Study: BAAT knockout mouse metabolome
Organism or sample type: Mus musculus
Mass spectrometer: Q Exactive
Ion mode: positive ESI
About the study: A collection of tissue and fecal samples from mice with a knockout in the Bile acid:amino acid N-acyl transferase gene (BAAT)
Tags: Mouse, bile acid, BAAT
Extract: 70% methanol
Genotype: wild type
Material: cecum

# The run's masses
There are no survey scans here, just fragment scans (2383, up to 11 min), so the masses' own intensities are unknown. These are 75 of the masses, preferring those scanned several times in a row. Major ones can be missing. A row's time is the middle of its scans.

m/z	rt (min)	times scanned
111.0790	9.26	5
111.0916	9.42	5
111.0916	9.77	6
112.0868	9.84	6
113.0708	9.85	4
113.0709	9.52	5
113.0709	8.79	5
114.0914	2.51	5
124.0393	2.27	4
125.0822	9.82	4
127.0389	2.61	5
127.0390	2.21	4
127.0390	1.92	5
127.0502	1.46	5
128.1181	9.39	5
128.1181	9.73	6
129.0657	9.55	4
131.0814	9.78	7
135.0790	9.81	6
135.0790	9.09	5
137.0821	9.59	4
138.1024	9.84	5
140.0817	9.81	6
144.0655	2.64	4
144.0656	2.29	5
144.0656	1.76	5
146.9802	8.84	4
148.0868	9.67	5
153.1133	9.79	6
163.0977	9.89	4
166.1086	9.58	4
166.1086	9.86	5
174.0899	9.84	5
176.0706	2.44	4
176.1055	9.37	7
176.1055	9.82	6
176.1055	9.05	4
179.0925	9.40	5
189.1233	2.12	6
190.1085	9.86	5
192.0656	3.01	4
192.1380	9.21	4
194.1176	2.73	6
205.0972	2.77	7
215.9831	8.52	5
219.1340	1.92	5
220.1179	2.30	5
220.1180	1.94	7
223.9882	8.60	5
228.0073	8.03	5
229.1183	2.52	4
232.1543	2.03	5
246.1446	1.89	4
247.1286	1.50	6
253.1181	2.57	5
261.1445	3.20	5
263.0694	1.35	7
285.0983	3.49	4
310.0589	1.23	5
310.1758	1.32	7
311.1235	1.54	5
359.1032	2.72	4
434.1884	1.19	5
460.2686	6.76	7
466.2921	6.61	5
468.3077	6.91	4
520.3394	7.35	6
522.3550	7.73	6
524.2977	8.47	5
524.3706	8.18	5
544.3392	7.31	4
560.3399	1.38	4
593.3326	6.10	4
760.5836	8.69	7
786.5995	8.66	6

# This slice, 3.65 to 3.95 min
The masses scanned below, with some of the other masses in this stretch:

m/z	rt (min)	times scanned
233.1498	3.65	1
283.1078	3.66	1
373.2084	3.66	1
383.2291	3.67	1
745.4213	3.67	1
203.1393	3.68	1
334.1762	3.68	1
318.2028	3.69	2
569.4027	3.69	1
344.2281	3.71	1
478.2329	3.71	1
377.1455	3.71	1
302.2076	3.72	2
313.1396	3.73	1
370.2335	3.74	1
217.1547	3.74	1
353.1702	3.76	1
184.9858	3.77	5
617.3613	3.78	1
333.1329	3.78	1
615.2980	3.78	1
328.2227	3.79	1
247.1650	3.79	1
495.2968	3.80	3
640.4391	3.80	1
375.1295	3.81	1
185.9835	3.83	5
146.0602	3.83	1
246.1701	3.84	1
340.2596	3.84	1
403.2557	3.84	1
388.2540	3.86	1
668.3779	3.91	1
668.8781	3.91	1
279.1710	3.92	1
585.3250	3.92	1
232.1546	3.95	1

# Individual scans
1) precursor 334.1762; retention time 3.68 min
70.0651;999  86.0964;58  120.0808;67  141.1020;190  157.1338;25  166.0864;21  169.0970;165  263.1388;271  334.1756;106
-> Likely Ala-Pro-Phe, CC(N)C(=O)N1CCCC1C(=O)NC(Cc1ccccc1)C(=O)O or a close isomer (C17H23N3O4, [M+H]+).
Assigned peaks:
  70.0651: C4H8N+
  86.0964: C5H12N+
  120.0808: C8H10N+
  141.1020: C7H13N2O+
  169.0970: C8H13N2O2+
  263.1388: C14H19N2O3+ (C3H5NO lost)
  334.1756: precursor

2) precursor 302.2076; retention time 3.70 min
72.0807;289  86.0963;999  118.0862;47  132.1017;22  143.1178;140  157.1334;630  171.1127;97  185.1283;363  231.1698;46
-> Tentatively Ala-Ile-Val, CCC(C)C(NC(=O)C(C)N)C(=O)NC(C(=O)O)C(C)C or a related isomer (C14H27N3O4, [M+H]+).
Assigned peaks:
  72.0807: C4H10N+
  86.0963: C5H12N+
  118.0862: C5H12NO2+
  143.1178: C7H15N2O+
  157.1334: C8H17N2O+
  171.1127: C8H15N2O2+
  185.1283: C9H17N2O2+
  231.1698: C11H23N2O3+ (C3H5NO lost)

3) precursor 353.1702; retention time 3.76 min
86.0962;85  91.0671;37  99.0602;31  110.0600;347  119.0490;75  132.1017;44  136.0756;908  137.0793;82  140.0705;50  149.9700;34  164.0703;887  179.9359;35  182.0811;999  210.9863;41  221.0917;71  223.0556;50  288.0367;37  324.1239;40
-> Tentative composition C17H25N2O6+. Another ion of the same compound would help confirm this.
Assigned peaks:
  86.0962: C5H12N+
  110.0600: C6H8NO+
  119.0490: C8H7O+
  132.1017: C6H14NO2+
  136.0756: C8H10NO+
  140.0705: C7H10NO2+
  164.0703: C9H10NO2+
  182.0811: C9H12NO3+
  221.0917: C11H13N2O3+

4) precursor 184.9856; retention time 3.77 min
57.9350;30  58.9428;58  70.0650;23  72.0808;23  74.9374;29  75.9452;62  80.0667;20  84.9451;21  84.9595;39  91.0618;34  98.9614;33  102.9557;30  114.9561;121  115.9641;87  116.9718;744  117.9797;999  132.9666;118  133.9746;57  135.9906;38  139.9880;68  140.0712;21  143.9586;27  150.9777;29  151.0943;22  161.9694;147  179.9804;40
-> Reads as inorganic or metal-containing ion.

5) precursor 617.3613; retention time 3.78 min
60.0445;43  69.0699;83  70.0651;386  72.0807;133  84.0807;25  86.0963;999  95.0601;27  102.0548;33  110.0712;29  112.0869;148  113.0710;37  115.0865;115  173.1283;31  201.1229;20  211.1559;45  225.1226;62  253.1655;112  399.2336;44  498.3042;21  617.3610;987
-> C26H49N8O9+; most likely C26H48N8O9 as [M+H]+. No structure assigned.
Assigned peaks:
  60.0445: C2H6NO+
  69.0699: C5H9+
  70.0651: C4H8N+
  72.0807: C4H10N+
  86.0963: C5H12N+
  112.0869: C5H10N3+
  115.0865: C5H11N2O+
  211.1559: C10H19N4O+
  225.1226: C11H17N2O3+
  253.1655: C12H21N4O2+
  617.3610: precursor

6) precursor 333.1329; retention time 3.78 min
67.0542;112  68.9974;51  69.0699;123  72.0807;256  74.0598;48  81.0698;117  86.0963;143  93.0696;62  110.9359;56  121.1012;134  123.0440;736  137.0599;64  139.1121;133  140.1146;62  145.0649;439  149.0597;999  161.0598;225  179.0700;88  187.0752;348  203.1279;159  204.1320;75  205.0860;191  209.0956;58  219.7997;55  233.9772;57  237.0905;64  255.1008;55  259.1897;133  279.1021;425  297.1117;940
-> Losses from the precursor: 2 H2O to 297.1117, 3 H2O to 279.1021, C6H10O4 to 187.0752. Low-mass fragments fit 139.1121 C9H15O+, 137.0599 C8H9O2+, 123.0440 C7H7O2+, 121.1012 C9H13+, 93.0696 C7H9+, 86.0963 C5H12N+, 81.0698 C6H9+, 72.0807 C4H10N+, 69.0699 C5H9+, 67.0542 C5H7+.

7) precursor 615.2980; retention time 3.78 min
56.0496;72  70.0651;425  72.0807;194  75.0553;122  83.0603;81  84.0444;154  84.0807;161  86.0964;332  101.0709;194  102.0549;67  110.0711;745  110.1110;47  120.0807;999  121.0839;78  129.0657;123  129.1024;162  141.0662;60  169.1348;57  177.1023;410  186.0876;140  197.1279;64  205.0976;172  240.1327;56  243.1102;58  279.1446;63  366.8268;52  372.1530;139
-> Tentative composition C26H43N6O11+. Another ion of the same compound would help confirm this.
Assigned peaks:
  56.0496: C3H6N+
  70.0651: C4H8N+
  72.0807: C4H10N+
  75.0553: C2H7N2O+
  83.0603: C4H7N2+
  84.0444: C4H6NO+
  84.0807: C5H10N+
  86.0964: C5H12N+
  101.0709: C4H9N2O+
  102.0549: C4H8NO2+
  110.0711: C5H8N3+
  120.0807: C8H10N+
  129.0657: C5H9N2O2+
  129.1024: C6H13N2O+
  141.0662: C6H9N2O2+
  177.1023: C10H13N2O+
  186.0876: C7H12N3O3+
  197.1279: C10H17N2O2+
  205.0976: C11H13N2O2+
  372.1530: C16H24N2O8+•

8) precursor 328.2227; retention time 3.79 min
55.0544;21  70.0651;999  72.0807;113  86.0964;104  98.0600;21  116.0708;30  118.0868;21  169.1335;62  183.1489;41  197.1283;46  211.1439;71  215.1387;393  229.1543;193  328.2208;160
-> C16H30N3O4+; most likely C16H29N3O4 as [M+H]+. No structure assigned.
Structure candidates for C16H29N3O4 [M+H]+, most likely first:
  Ile-Pro-Val, CCC(C)C(N)C(=O)N1CCCC1C(=O)NC(C(=O)O)C(C)C, p=0.28
  Leu-Pro-Val, CC(C)CC(N)C(=O)N1CCCC1C(=O)NC(C(=O)O)C(C)C, p=0.10
  CCC(C)C(NC(=O)C1CCCN1C(=O)C(N)C(C)C)C(=O)O, p=0.03
  other, p=0.59
Assigned peaks:
  70.0651: C4H8N+
  72.0807: C4H10N+
  86.0964: C5H12N+
  169.1335: C9H17N2O+
  183.1489: C10H19N2O+
  197.1283: C10H17N2O2+
  211.1439: C11H19N2O2+
  215.1387: C10H19N2O3+
  229.1543: C11H21N2O3+ (C5H9NO lost)
  328.2208: precursor

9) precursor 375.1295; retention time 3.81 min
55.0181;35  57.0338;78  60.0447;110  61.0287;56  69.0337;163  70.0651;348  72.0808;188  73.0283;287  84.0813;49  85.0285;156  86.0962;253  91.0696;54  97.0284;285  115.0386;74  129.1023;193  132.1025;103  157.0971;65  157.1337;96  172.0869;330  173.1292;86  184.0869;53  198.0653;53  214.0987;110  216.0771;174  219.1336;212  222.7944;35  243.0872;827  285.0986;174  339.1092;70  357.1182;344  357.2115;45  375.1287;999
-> C17H19N4O6+; most likely C17H18N4O6 as [M+H]+. No structure assigned. Likely class: Pteridines and derivatives.
Assigned peaks:
  55.0181: C3H3O+
  57.0338: C3H5O+
  60.0447: C2H6NO+
  61.0287: C2H5O2+
  69.0337: C4H5O+
  70.0651: C4H8N+
  72.0808: C4H10N+
  73.0283: C3H5O2+
  84.0813: C5H10N+
  85.0285: C4H5O2+
  86.0962: C5H12N+
  97.0284: C5H5O2+
  115.0386: C5H7O3+
  129.1023: C6H13N2O+
  157.0971: C7H13N2O2+
  172.0869: C10H10N3+
  184.0869: C11H10N3+
  198.0653: C11H8N3O+
  214.0987: C14H14O2+•
  216.0771: C11H10N3O2+
  243.0872: C12H11N4O2+
  285.0986: C14H13N4O3+ (C3H6O3 lost)
  339.1092: C17H15N4O4+ (2 H2O lost)
  357.1182: C17H17N4O5+ (H2O lost)
  375.1287: precursor

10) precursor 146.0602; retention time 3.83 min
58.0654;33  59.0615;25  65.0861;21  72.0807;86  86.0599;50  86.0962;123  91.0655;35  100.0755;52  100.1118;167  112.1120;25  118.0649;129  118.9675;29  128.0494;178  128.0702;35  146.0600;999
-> Ion formula C9H8NO+; adduct and structure open.

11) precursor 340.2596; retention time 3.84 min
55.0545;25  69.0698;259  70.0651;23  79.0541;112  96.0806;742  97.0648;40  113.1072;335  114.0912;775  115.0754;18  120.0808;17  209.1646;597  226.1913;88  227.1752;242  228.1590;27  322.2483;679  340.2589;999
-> [M+H]+ of C18H33N3O3, probably O=C1CCCCCNC(=O)CCCCCNC(=O)CCCCCN1. Likely class: Lactams.
Structure candidates for C18H33N3O3 [M+H]+, most likely first:
  O=C1CCCCCNC(=O)CCCCCNC(=O)CCCCCN1, p=0.75
  other, p=0.25
Assigned peaks:
  69.0698: C5H9+
  79.0541: C6H7+
  96.0806: C6H10N+
  97.0648: C6H9O+
  113.1072: C6H13N2+
  114.0912: C6H12NO+
  209.1646: C12H21N2O+
  226.1913: C12H24N3O+
  227.1752: C12H23N2O2+
  322.2483: C18H32N3O2+ (H2O lost)
  340.2589: precursor

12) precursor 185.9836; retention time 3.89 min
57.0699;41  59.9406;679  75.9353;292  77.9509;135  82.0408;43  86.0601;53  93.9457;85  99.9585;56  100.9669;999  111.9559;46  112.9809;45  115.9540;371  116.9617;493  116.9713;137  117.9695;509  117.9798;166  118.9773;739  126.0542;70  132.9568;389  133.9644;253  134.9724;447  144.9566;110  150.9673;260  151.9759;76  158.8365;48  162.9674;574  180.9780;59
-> Reads as inorganic or metal-containing ion.

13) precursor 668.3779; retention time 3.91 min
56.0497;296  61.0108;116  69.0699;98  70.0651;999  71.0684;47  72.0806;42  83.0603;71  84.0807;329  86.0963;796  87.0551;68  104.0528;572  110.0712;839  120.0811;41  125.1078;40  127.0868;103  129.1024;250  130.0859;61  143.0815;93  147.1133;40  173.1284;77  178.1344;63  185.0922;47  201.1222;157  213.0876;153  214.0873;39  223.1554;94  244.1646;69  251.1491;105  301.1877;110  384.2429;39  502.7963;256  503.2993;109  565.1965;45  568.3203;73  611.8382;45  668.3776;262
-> Low-mass fragments fit 173.1284 C8H17N2O2+, 143.0815 C6H11N2O2+, 130.0859 C6H12NO2+, 129.1024 C6H13N2O+, 127.0868 C6H11N2O+, 110.0712 C5H8N3+, 87.0551 C3H7N2O+, 86.0963 C5H12N+, 84.0807 C5H10N+, 83.0603 C4H7N2+, 70.0651 C4H8N+, 69.0699 C5H9+, 56.0497 C3H6N+. Commonly read as 110.0712 (histidine immonium), 86.0963 (leucine or isoleucine immonium), 84.0807 (lysine or pipecolate immonium), though other structures fit.

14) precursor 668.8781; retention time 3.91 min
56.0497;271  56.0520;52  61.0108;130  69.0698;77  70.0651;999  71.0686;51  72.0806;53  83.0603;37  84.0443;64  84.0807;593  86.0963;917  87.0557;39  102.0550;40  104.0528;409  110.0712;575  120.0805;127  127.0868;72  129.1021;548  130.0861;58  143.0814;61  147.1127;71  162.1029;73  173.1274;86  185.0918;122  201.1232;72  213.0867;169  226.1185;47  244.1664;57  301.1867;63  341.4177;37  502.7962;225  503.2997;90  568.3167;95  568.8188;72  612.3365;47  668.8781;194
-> Low-mass fragments fit 147.1127 C6H15N2O2+, 143.0814 C6H11N2O2+, 130.0861 C6H12NO2+, 129.1021 C6H13N2O+, 127.0868 C6H11N2O+, 120.0805 C8H10N+, 110.0712 C5H8N3+, 86.0963 C5H12N+, 84.0807 C5H10N+, 84.0443 C4H6NO+, 72.0806 C4H10N+, 70.0651 C4H8N+, 69.0698 C5H9+, 56.0497 C3H6N+. Commonly read as 110.0712 (histidine immonium), 86.0963 (leucine or isoleucine immonium), 84.0807 (lysine or pipecolate immonium), though other structures fit.

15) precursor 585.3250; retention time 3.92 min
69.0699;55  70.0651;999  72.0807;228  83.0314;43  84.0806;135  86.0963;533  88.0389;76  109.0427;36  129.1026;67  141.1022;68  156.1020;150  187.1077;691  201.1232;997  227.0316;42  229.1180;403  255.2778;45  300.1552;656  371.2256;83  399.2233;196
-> Tentative composition C26H45N6O9+.
Structure candidates for C26H44N6O9 [M+H]+, most likely first:
  CCC(C)C(NC(=O)C(N)CC(=O)O)C(=O)NC(C)C(=O)NC(C(=O)N1CCCC1C(=O)NC(C)C(=O)O)C(C)C (in silico), p=0.11
  other, p=0.89
Assigned peaks:
  69.0699: C5H9+
  70.0651: C4H8N+
  72.0807: C4H10N+
  84.0806: C5H10N+
  86.0963: C5H12N+
  88.0389: C3H6NO2+
  129.1026: C6H13N2O+
  141.1022: C7H13N2O+
  156.1020: C8H14NO2+
  187.1077: C8H15N2O3+
  201.1232: C9H17N2O3+
  229.1180: C10H17N2O4+
  300.1552: C13H22N3O5+
  399.2233: C18H31N4O6+

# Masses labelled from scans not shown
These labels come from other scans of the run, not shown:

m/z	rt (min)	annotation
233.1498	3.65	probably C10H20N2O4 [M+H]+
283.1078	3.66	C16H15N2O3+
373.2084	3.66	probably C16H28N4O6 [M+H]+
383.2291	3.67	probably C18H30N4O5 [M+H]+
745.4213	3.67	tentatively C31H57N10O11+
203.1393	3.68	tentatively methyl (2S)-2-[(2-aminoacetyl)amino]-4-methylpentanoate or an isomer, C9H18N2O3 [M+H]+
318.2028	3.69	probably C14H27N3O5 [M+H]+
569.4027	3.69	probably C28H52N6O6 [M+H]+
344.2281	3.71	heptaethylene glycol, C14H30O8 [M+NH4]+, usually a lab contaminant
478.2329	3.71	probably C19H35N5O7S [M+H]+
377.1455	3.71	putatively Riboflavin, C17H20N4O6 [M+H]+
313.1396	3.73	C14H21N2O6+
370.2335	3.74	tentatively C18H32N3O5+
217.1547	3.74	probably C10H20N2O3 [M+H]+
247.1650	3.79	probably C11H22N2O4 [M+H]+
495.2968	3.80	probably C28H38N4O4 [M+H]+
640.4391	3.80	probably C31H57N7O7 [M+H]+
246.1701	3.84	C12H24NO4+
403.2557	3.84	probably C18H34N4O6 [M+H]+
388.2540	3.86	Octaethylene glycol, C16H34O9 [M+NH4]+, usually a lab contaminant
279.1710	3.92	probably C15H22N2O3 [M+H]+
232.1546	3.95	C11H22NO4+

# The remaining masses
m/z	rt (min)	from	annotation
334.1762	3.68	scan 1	likely Ala-Pro-Phe or an isomer, C17H23N3O4 [M+H]+
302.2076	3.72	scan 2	tentatively Ala-Ile-Val or an isomer, C14H27N3O4 [M+H]+
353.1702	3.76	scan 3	tentatively C17H25N2O6+
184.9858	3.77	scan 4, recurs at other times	probably an inorganic or metal-containing ion (perhaps background, or a peak's tail)
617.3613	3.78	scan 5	probably C26H48N8O9 [M+H]+
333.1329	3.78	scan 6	unknown
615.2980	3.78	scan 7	tentatively C26H43N6O11+
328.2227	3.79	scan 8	probably C16H29N3O4 [M+H]+
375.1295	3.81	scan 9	probably C17H18N4O6 [M+H]+
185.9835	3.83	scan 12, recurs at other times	probably an inorganic or metal-containing ion (perhaps background, or a peak's tail)
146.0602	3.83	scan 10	probably C9H8NO+
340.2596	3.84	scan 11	likely O=C1CCCCCNC(=O)CCCCCNC(=O)CCCCCN1, C18H33N3O3 [M+H]+, usually a lab contaminant
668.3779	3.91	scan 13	unknown
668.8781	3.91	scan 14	unknown
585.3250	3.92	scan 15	tentatively C26H45N6O9+